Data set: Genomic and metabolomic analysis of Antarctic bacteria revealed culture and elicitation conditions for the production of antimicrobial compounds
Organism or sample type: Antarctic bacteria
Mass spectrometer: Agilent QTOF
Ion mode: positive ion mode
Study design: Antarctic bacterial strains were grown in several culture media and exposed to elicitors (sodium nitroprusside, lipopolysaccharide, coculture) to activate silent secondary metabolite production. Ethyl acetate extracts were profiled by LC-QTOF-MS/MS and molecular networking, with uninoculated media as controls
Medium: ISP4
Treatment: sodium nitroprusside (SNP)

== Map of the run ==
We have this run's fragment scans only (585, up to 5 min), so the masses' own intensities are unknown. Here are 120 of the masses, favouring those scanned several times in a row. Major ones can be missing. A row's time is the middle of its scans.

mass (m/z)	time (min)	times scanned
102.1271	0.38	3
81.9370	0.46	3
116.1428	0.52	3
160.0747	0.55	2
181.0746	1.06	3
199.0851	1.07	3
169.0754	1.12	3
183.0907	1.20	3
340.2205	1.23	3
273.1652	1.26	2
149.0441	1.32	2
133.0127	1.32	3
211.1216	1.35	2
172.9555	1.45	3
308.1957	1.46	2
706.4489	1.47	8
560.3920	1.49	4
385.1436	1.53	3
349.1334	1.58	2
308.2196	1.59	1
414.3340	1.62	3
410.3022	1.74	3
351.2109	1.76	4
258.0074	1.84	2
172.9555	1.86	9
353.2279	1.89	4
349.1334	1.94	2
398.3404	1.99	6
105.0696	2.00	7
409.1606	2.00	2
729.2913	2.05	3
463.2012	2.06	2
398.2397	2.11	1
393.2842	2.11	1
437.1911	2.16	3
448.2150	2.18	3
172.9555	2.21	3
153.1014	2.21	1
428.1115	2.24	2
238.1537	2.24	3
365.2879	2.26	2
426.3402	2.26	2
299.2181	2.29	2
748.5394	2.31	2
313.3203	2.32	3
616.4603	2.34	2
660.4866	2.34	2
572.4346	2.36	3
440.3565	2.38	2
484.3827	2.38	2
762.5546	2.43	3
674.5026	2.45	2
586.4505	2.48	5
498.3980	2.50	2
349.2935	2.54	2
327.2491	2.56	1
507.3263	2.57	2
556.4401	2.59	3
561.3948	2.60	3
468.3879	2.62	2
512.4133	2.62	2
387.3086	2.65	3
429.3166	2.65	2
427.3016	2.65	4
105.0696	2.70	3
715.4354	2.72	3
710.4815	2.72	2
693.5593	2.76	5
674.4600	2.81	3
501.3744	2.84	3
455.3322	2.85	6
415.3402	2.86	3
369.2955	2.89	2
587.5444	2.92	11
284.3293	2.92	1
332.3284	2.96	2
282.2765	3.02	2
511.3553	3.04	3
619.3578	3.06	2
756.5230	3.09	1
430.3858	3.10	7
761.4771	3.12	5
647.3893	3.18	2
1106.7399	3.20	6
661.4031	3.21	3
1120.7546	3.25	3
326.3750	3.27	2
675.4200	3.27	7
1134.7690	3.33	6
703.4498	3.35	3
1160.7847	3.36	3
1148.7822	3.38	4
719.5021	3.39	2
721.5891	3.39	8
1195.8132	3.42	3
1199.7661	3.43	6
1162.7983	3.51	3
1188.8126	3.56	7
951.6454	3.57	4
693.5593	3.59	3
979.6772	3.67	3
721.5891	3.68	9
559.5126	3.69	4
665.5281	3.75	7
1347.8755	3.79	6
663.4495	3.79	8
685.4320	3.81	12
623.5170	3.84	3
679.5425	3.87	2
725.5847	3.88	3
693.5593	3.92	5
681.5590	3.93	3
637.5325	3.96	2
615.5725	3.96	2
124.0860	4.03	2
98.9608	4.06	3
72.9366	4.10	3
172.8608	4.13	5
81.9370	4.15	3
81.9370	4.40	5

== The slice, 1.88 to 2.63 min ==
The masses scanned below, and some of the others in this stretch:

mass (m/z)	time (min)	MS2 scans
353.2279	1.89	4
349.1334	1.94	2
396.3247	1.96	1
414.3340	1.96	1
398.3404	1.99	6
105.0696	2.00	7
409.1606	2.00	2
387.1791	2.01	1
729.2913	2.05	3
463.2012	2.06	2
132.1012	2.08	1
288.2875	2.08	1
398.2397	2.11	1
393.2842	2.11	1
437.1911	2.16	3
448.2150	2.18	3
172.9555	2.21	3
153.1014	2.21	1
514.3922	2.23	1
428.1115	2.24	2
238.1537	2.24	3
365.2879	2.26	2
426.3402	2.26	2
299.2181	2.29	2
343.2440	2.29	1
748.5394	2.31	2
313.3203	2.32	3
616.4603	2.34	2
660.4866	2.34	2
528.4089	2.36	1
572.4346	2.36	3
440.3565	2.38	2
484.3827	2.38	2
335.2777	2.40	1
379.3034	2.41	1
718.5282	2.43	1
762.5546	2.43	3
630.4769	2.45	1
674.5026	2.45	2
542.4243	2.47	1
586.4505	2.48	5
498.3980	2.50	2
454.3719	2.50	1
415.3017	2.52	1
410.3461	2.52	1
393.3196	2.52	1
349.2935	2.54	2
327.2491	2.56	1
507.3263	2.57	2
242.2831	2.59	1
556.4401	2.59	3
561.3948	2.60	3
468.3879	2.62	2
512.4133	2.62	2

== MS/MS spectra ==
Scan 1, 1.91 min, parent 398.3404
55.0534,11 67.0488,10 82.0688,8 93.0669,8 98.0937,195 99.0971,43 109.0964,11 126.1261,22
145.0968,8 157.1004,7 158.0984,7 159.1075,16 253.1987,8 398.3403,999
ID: Ion formula C27H44NO+; adduct and structure open. A better scan would help confirm this.

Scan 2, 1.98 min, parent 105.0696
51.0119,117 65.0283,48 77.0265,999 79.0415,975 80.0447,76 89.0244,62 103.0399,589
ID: Ion formula C8H9+; adduct and structure open. A better scan would help confirm this.

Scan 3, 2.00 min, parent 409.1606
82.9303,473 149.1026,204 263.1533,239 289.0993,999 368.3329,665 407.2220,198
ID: Best ion formula, uncertain: C22H26NaO6+. A better scan would help confirm this.

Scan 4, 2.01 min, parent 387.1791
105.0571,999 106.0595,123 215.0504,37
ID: Best ion formula, uncertain: C22H27O6+. A better scan would help confirm this. Much of the strong signal is not assigned to this ion.

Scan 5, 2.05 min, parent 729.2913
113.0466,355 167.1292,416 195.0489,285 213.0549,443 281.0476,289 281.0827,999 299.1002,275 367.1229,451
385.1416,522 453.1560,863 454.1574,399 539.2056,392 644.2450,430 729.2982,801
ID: Likely formula C32H50O17 ([M+Na]+, ion C32H50NaO17+). A better scan would help confirm this. (p = 0.93).
Peak assignments: 729.2982: C32H50NaO17+ (precursor); 213.0549: C13H9O3+; 195.0489: C6H11O7+
Chance of each structure for C32H50O17 [M+Na]+: 21% CC(O)CC(=O)OC(C)CC(=O)OC(C)CC(=O)OC(C)CC(=O)OC(C)CC(=O)OC(C)CC(=O)OC(C)CC(=O)OC(C)CC(=O)O (in silico); 79% other

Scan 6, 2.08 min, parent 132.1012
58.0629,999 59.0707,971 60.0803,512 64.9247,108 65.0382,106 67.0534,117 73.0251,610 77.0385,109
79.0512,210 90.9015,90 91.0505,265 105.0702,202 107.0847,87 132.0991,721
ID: By mass alone: 60.0803 C3H10N+.

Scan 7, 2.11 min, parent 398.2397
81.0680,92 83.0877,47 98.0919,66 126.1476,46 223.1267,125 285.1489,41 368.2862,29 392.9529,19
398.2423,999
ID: [M+Na]+ of C21H33N3O3; best candidate, uncertain: CC(C)(C)C(=O)Nc1cc(NC(=O)C(C)(C)C)cc(NC(=O)C(C)(C)C)c1. Another ion of the same compound would help confirm this. (p = 0.61).
Peak assignments: 398.2423: C21H33N3NaO3+ (precursor); 285.1489: C18H21O3+

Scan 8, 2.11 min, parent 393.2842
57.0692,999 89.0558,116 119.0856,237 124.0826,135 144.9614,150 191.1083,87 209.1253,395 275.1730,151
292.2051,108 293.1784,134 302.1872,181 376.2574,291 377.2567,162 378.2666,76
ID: Appears at about the same time as scan 7, and the two masses fit one molecule, C21H33N3O3, as [M+Na]+ there and [M+NH4]+ here. So this ion is probably C21H37N4O3+.
Peak assignments: 377.2567: C20H33N4O3+; 376.2574: C21H34N3O3+; 275.1730: C16H23N2O2+; 119.0856: C9H11+; 57.0692: C4H9+

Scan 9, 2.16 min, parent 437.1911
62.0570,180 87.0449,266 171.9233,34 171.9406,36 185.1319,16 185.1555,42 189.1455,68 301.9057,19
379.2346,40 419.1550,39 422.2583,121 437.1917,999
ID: Best ion formula, uncertain: C24H30NaO6+. Another ion of the same compound would help confirm this.

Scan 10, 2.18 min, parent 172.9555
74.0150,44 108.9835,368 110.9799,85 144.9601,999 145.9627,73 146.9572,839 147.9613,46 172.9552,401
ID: Reads as inorganic or metal-containing ion. (p = 0.80)

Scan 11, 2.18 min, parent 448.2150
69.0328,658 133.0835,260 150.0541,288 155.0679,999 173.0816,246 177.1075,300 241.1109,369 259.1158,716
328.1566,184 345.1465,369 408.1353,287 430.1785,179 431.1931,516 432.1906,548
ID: Ion formula C20H34NO10+; adduct and structure open. (p = 0.94). Class: Carboxylic acids and derivatives. A better scan would help confirm this.
Peak assignments: 431.1931: C20H31O10+; 259.1158: C12H19O6+; 173.0816: C8H13O4+; 150.0541: C8H8NO2+; 69.0328: C4H5O+

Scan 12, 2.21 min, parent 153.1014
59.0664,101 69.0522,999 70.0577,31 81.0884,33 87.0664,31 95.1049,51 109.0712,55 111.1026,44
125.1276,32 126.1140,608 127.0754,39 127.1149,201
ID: Best ion formula, uncertain: C8H13N2O+. Much of the strong signal is not assigned to this ion.

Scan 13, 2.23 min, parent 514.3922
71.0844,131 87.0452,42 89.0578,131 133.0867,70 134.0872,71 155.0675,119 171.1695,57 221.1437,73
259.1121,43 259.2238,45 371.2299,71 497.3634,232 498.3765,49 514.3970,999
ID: [M+NH4]+ of C25H52O9, probably CCCCCCCCCOCCOCCOCCOCCOCCOCCOCCOCCO. (p = 0.71). Class: Organooxygen compounds.
Peak assignments: 514.3970: C25H56NO9+ (precursor); 497.3634: C25H53O9+; 371.2299: C16H35O9+ (piece *OCCOCCOCCOCCOCCOCCOCCOCCO); 259.2238: C15H31O3+ (piece *CCOCCOCCOCCCCCCCCC); 133.0867: C6H13O3+ (piece *CCOCCOCCO); 89.0578: C4H9O2+ (piece *CCOCCO); 87.0452: C4H7O2+; 71.0844: C5H11+ (piece *CCCCC)
Chance of each structure for C25H52O9 [M+NH4]+: 71% CCCCCCCCCOCCOCCOCCOCCOCCOCCOCCOCCO; 29% other

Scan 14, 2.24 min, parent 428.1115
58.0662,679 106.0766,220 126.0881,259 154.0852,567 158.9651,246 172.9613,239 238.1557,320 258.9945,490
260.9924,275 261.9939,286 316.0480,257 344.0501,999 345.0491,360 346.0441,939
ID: Likely formula C19H23Cl2N3O4 ([M+H]+, ion C19H24Cl2N3O4+). A better scan would help confirm this. (p = 0.81).
Peak assignments: 316.0480: C14H16Cl2NO3+; 154.0852: C8H12NO2+; 58.0662: C3H8N+

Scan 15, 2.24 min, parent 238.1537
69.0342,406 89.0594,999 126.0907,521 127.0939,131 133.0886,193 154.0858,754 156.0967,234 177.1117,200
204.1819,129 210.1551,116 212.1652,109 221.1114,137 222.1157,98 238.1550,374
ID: Best ion formula, uncertain: C12H20N3O2+. (p = 0.50).
Peak assignments: 238.1550: C12H20N3O2+ (precursor); 154.0858: C8H12NO2+; 126.0907: C7H12NO+; 69.0342: C4H5O+

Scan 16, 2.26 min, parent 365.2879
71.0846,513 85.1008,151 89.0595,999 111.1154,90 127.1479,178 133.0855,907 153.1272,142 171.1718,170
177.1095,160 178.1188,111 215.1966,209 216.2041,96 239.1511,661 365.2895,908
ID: Likely formula C19H40O6 ([M+H]+, ion C19H41O6+). (p = 0.96). Class: Organooxygen compounds.
Peak assignments: 365.2895: C19H41O6+ (precursor); 153.1272: C10H17O+; 133.0855: C6H13O3+; 127.1479: C9H19+; 111.1154: C8H15+; 89.0595: C4H9O2+; 85.1008: C6H13+; 71.0846: C5H11+
Chance of each structure for C19H40O6 [M+H]+: 48% 3,6,9,12,15-Pentaoxatetracosan-1-ol, CCCCCCCCCOCCOCCOCCOCCOCCO; 6% CC(C)CCCCCCOCCOCCOCCOCCOCCO; 4% CCCCCC(C)CCOCCOCCOCCOCCOCCO; 4% CCCCCCC(C)COCCOCCOCCOCCOCCO; 38% other

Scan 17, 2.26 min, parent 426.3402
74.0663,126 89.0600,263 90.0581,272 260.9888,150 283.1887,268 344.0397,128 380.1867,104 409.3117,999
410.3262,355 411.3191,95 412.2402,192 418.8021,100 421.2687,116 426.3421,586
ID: Best ion formula, uncertain: C21H48NO7+. A better scan would help confirm this.

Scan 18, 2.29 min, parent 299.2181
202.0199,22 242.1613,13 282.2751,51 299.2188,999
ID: Best ion formula, uncertain: C17H31O4+. Another ion of the same compound would help confirm this.

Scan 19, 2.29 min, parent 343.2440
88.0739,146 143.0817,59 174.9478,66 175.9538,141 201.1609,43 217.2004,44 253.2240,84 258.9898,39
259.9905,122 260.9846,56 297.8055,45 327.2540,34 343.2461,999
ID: Ion formula C17H36NaO5+; adduct and structure open. Another ion of the same compound would help confirm this.

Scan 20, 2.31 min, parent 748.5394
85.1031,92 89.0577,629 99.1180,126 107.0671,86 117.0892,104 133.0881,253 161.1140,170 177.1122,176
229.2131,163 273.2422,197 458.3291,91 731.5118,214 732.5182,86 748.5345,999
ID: Ion formula C36H78NO14+; adduct and structure open. (p = 0.93). Class: Organooxygen compounds.
Peak assignments: 748.5345: C36H78NO14+ (precursor); 731.5118: C36H75O14+; 273.2422: C16H33O3+; 229.2131: C14H29O2+; 177.1122: C8H17O4+; 117.0892: C6H13O2+; 99.1180: C7H15+

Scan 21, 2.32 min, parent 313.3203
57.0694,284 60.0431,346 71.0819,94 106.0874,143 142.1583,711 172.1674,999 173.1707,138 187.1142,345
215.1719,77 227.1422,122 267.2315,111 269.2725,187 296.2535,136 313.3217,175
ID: Likely formula C19H40N2O ([M+H]+, ion C19H41N2O+). A better scan would help confirm this. (p = 0.72).
Peak assignments: 313.3217: C19H41N2O+ (precursor); 172.1674: C10H22NO+; 142.1583: C9H20N+; 60.0431: C2H6NO+; 57.0694: C4H9+

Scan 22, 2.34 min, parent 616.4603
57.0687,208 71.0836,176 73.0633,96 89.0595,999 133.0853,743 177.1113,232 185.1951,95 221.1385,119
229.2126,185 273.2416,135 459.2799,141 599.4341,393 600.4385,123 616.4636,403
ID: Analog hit: Polidocanol | CCCCCCCCCCCCOCCOCCOCCOCCOCCOCCOCCOCCOCCO | [M+NH4]+ | delta +15.9949 | +O. Ion C30H66NO11+, neutral C30H62O11. Treat the relationship as a lead only.
Peak assignments: 616.4636: C30H66NO11+ (precursor); 599.4341: C30H63O11+; 273.2416: C16H33O3+; 221.1385: C10H21O5+; 177.1113: C8H17O4+; 133.0853: C6H13O3+; 89.0595: C4H9O2+; 73.0633: C4H9O+; 71.0836: C5H11+; 57.0687: C4H9+

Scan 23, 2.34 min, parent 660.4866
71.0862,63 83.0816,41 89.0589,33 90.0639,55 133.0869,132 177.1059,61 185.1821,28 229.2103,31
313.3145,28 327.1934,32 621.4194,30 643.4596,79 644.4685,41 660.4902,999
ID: Best ion formula, uncertain: C32H70NO12+.

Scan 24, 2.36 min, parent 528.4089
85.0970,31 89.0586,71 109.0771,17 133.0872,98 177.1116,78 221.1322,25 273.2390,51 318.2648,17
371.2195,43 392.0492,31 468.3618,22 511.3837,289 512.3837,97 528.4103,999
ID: Ion formula C26H58NO9+; adduct and structure open. (p = 1.00). Class: Organooxygen compounds.
Peak assignments: 528.4103: C26H58NO9+ (precursor); 511.3837: C26H55O9+; 273.2390: C16H33O3+; 221.1322: C17H17+; 177.1116: C8H17O4+; 89.0586: C4H9O2+

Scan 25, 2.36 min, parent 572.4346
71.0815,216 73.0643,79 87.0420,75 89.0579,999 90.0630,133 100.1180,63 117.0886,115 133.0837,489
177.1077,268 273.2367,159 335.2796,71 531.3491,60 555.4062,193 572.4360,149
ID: Ion formula C28H62NO10+; adduct and structure open. A better scan would help confirm this. Much of the strong signal is not assigned to this ion.

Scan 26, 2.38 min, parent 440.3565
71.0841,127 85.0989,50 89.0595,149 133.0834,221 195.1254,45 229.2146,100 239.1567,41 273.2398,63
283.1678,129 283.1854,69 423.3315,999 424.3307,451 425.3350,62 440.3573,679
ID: Likely formula C22H46O7 ([M+NH4]+, ion C22H50NO7+). (p = 0.93). Class: Organooxygen compounds. A better scan would help confirm this.
Peak assignments: 440.3573: C22H50NO7+ (precursor); 423.3315: C22H47O7+; 229.2146: C14H29O2+; 89.0595: C4H9O2+; 71.0841: C5H11+
Chance of each structure for C22H46O7 [M+NH4]+: 41% CCCCCCCCCCOCCOCCOCCOCCOCCOCCO; 5% CC(C)CCCCCCCOCCOCCOCCOCCOCCOCCO; 54% other

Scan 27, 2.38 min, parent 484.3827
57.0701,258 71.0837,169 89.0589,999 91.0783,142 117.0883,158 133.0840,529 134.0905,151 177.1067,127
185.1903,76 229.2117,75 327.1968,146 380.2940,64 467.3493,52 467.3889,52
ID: Tentatively CCCCCCCCCCOCCOCCOCCOCCOCCOCCOCCO or a related isomer (C24H50O8, [M+NH4]+). (p = 0.65).
Peak assignments: 185.1903: C12H25O+; 133.0840: C6H13O3+; 89.0589: C4H9O2+; 71.0837: C5H11+; 57.0701: C4H9+

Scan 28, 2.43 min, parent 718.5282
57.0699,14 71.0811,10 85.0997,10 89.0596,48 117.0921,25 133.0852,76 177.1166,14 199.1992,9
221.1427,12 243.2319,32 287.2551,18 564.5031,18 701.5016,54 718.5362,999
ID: Likely formula C35H72O13 ([M+NH4]+, ion C35H76NO13+). (p = 0.94). Class: Organooxygen compounds.
Peak assignments: 718.5362: C35H76NO13+ (precursor); 701.5016: C35H73O13+; 287.2551: C17H35O3+; 243.2319: C15H31O2+; 133.0852: C6H13O3+; 117.0921: C6H13O2+; 89.0596: C4H9O2+; 85.0997: C6H13+; 57.0699: C4H9+
Chance of each structure for C35H72O13 [M+NH4]+: 43% CCCCCCCCCCCOCCOCCOCCOCCOCCOCCOCCOCCOCCOCCOCCOCCO; 57% other

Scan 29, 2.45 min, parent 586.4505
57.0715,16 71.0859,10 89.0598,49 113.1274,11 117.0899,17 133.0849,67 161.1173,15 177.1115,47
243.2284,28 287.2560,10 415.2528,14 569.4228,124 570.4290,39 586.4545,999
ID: Likely formula C29H60O10 ([M+NH4]+, ion C29H64NO10+). (p = 0.93). Class: Organooxygen compounds.
Peak assignments: 586.4545: C29H64NO10+ (precursor); 569.4228: C29H61O10+; 415.2528: C18H39O10+; 287.2560: C17H35O3+; 177.1115: C8H17O4+; 161.1173: C8H17O3+; 133.0849: C6H13O3+; 117.0899: C6H13O2+; 89.0598: C4H9O2+; 71.0859: C5H11+
Chance of each structure for C29H60O10 [M+NH4]+: 49% CCCCCCCCCCCOCCOCCOCCOCCOCCOCCOCCOCCOCCO; 51% other

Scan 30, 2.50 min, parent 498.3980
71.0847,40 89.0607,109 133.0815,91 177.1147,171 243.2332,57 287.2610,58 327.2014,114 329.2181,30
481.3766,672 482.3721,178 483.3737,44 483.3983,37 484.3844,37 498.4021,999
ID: Ion formula C25H56NO8+; adduct and structure open. (p = 0.90).
Peak assignments: 498.4021: C25H56NO8+ (precursor); 482.3721: C24H52NO8+; 481.3766: C25H53O8+; 327.2014: C14H31O8+; 243.2332: C15H31O2+; 89.0607: C4H9O2+; 71.0847: C5H11+

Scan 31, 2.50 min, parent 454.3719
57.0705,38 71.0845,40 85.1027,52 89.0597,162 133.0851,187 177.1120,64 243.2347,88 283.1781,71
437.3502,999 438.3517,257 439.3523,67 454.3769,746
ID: Likely formula C23H48O7 ([M+NH4]+, ion C23H52NO7+). (p = 0.97). Class: Organooxygen compounds.
Peak assignments: 454.3769: C23H52NO7+ (precursor); 437.3502: C23H49O7+; 177.1120: C8H17O4+; 133.0851: C6H13O3+; 89.0597: C4H9O2+; 71.0845: C5H11+
Chance of each structure for C23H48O7 [M+NH4]+: 39% CCCCCCCCCCCOCCOCCOCCOCCOCCOCCO; 4% CCC(C)CCCCCCCOCCOCCOCCOCCOCCOCCO (in silico); 57% other

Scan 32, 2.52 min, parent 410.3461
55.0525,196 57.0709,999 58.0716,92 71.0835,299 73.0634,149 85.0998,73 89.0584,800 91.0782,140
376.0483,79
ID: Tentatively 2-[2-[2-[2-(2-undecoxyethoxy)ethoxy]ethoxy]ethoxy]ethanol, CCCCCCCCCCCOCCOCCOCCOCCOCCO or a related isomer (C21H44O6, [M+NH4]+). (p = 0.60).
Peak assignments: 85.0998: C6H13+; 73.0634: C4H9O+; 57.0709: C4H9+; 55.0525: C4H7+

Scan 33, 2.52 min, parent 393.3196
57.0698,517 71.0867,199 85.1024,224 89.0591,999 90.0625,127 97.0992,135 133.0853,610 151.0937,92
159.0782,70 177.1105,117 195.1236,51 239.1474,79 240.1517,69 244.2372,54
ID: Appears at about the same time as scan 32, and together they fit one molecule, C21H44O6, as [M+NH4]+ there and [M+H]+ here. Tentatively 2-[2-[2-[2-(2-undecoxyethoxy)ethoxy]ethoxy]ethoxy]ethanol, CCCCCCCCCCCOCCOCCOCCOCCOCCO or a related isomer (C21H44O6, [M+H]+). (p = 0.70).
Peak assignments: 239.1474: C10H23O6+; 195.1236: C8H19O5+; 85.1024: C6H13+; 71.0867: C5H11+; 57.0698: C4H9+

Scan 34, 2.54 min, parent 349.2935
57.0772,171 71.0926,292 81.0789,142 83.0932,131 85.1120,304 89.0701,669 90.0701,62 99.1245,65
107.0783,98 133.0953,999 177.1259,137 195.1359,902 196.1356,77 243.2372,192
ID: Ion formula C19H41O5+; adduct and structure open. A better scan would help confirm this. Much of the strong signal is not assigned to this ion.

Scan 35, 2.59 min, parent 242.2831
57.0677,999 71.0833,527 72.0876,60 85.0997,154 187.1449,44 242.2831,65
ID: Ion formula C16H36N+; adduct and structure open. A better scan would help confirm this. Much of the strong signal is not assigned to this ion.

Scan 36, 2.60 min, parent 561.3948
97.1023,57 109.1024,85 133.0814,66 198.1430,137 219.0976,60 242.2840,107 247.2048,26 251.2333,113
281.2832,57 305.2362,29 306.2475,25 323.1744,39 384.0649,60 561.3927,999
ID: Ion formula C28H58NaO9+; adduct and structure open. Another ion of the same compound would help confirm this.

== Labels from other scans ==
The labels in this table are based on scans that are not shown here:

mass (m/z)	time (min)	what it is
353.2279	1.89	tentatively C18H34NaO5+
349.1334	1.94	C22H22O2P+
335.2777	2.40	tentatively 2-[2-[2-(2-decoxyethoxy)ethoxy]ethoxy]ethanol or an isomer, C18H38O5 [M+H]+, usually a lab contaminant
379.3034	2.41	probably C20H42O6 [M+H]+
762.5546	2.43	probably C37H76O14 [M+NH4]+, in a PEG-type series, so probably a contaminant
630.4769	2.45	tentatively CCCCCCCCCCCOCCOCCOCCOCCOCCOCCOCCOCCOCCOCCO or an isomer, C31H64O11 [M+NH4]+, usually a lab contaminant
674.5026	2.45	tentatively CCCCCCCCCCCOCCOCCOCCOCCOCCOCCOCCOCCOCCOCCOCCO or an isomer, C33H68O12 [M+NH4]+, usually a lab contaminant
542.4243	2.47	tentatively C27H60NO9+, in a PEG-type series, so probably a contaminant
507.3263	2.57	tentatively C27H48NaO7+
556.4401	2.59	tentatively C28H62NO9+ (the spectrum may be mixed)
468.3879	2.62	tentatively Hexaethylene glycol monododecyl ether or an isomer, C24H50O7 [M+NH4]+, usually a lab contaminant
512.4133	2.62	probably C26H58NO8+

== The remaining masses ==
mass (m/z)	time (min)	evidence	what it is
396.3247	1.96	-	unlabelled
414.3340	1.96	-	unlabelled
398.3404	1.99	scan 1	probably C27H44NO+
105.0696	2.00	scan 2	probably C8H9+
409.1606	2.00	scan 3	tentatively C22H26NaO6+
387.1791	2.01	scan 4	tentatively C22H27O6+ (the spectrum may be mixed)
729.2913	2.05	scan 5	probably C32H50O17 [M+Na]+
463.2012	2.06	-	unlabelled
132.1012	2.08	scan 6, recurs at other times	unlabelled (perhaps background, or a peak's tail)
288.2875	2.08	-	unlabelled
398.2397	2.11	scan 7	tentatively CC(C)(C)C(=O)Nc1cc(NC(=O)C(C)(C)C)cc(NC(=O)C(C)(C)C)c1, C21H33N3O3 [M+Na]+, usually a lab contaminant
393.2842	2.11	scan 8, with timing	probably [M+NH4]+ of the molecule that gives 398.2397 (C21H33N3O3), usually a lab contaminant
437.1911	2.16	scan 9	tentatively C24H30NaO6+
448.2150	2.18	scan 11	probably C20H34NO10+
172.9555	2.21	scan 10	probably an inorganic or metal-containing ion
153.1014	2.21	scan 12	tentatively C8H13N2O+ (the spectrum may be mixed)
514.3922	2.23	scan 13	likely CCCCCCCCCOCCOCCOCCOCCOCCOCCOCCOCCO, C25H52O9 [M+NH4]+, usually a lab contaminant
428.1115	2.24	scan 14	probably C19H23Cl2N3O4 [M+H]+
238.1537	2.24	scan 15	tentatively C12H20N3O2+
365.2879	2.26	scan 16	probably C19H40O6 [M+H]+
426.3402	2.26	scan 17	tentatively C21H48NO7+
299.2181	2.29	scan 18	tentatively C17H31O4+
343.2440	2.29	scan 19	probably C17H36NaO5+
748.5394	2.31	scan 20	C36H78NO14+
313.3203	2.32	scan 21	probably C19H40N2O [M+H]+
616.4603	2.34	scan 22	probably C30H62O11 [M+NH4]+, in a PEG-type series, so probably a contaminant
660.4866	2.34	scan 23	tentatively C32H70NO12+, in a PEG-type series, so probably a contaminant
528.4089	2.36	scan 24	C26H58NO9+, in a PEG-type series, so probably a contaminant
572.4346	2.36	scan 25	probably C28H62NO10+ (the spectrum may be mixed), in a PEG-type series, so probably a contaminant
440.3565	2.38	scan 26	probably C22H46O7 [M+NH4]+, in a PEG-type series, so probably a contaminant
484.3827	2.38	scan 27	tentatively CCCCCCCCCCOCCOCCOCCOCCOCCOCCOCCO or an isomer, C24H50O8 [M+NH4]+, usually a lab contaminant
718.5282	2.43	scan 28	probably C35H72O13 [M+NH4]+, in a PEG-type series, so probably a contaminant
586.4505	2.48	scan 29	probably C29H60O10 [M+NH4]+, in a PEG-type series, so probably a contaminant
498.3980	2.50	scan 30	C25H56NO8+, in a PEG-type series, so probably a contaminant
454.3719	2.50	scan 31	probably C23H48O7 [M+NH4]+, in a PEG-type series, so probably a contaminant
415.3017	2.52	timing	probably [M+Na]+ of the molecule that gives 393.3196 (C21H44O6), usually a lab contaminant
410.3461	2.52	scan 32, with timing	probably [M+NH4]+ of the molecule that gives 393.3196 (C21H44O6), usually a lab contaminant
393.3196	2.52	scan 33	tentatively 2-[2-[2-[2-(2-undecoxyethoxy)ethoxy]ethoxy]ethoxy]ethanol or an isomer, C21H44O6 [M+H]+, usually a lab contaminant
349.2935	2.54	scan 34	probably C19H41O5+ (the spectrum may be mixed)
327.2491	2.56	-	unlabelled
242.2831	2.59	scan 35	probably C16H36N+ (the spectrum may be mixed)
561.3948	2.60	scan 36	probably C28H58NaO9+

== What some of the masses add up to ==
- At 2.11 min, 2 masses probably come from one molecule, tentatively CC(C)(C)C(=O)Nc1cc(NC(=O)C(C)(C)C)cc(NC(=O)C(C)(C)C)c1 (C21H33N3O3), usually a lab contaminant: 398.2397 [M+Na]+ and 393.2842 [M+NH4]+.
- At 2.52 min, 3 masses probably come from one molecule, tentatively 2-[2-[2-[2-(2-undecoxyethoxy)ethoxy]ethoxy]ethoxy]ethanol or an isomer (C21H44O6), usually a lab contaminant: 393.3196 [M+H]+, 415.3017 [M+Na]+ and 410.3461 [M+NH4]+.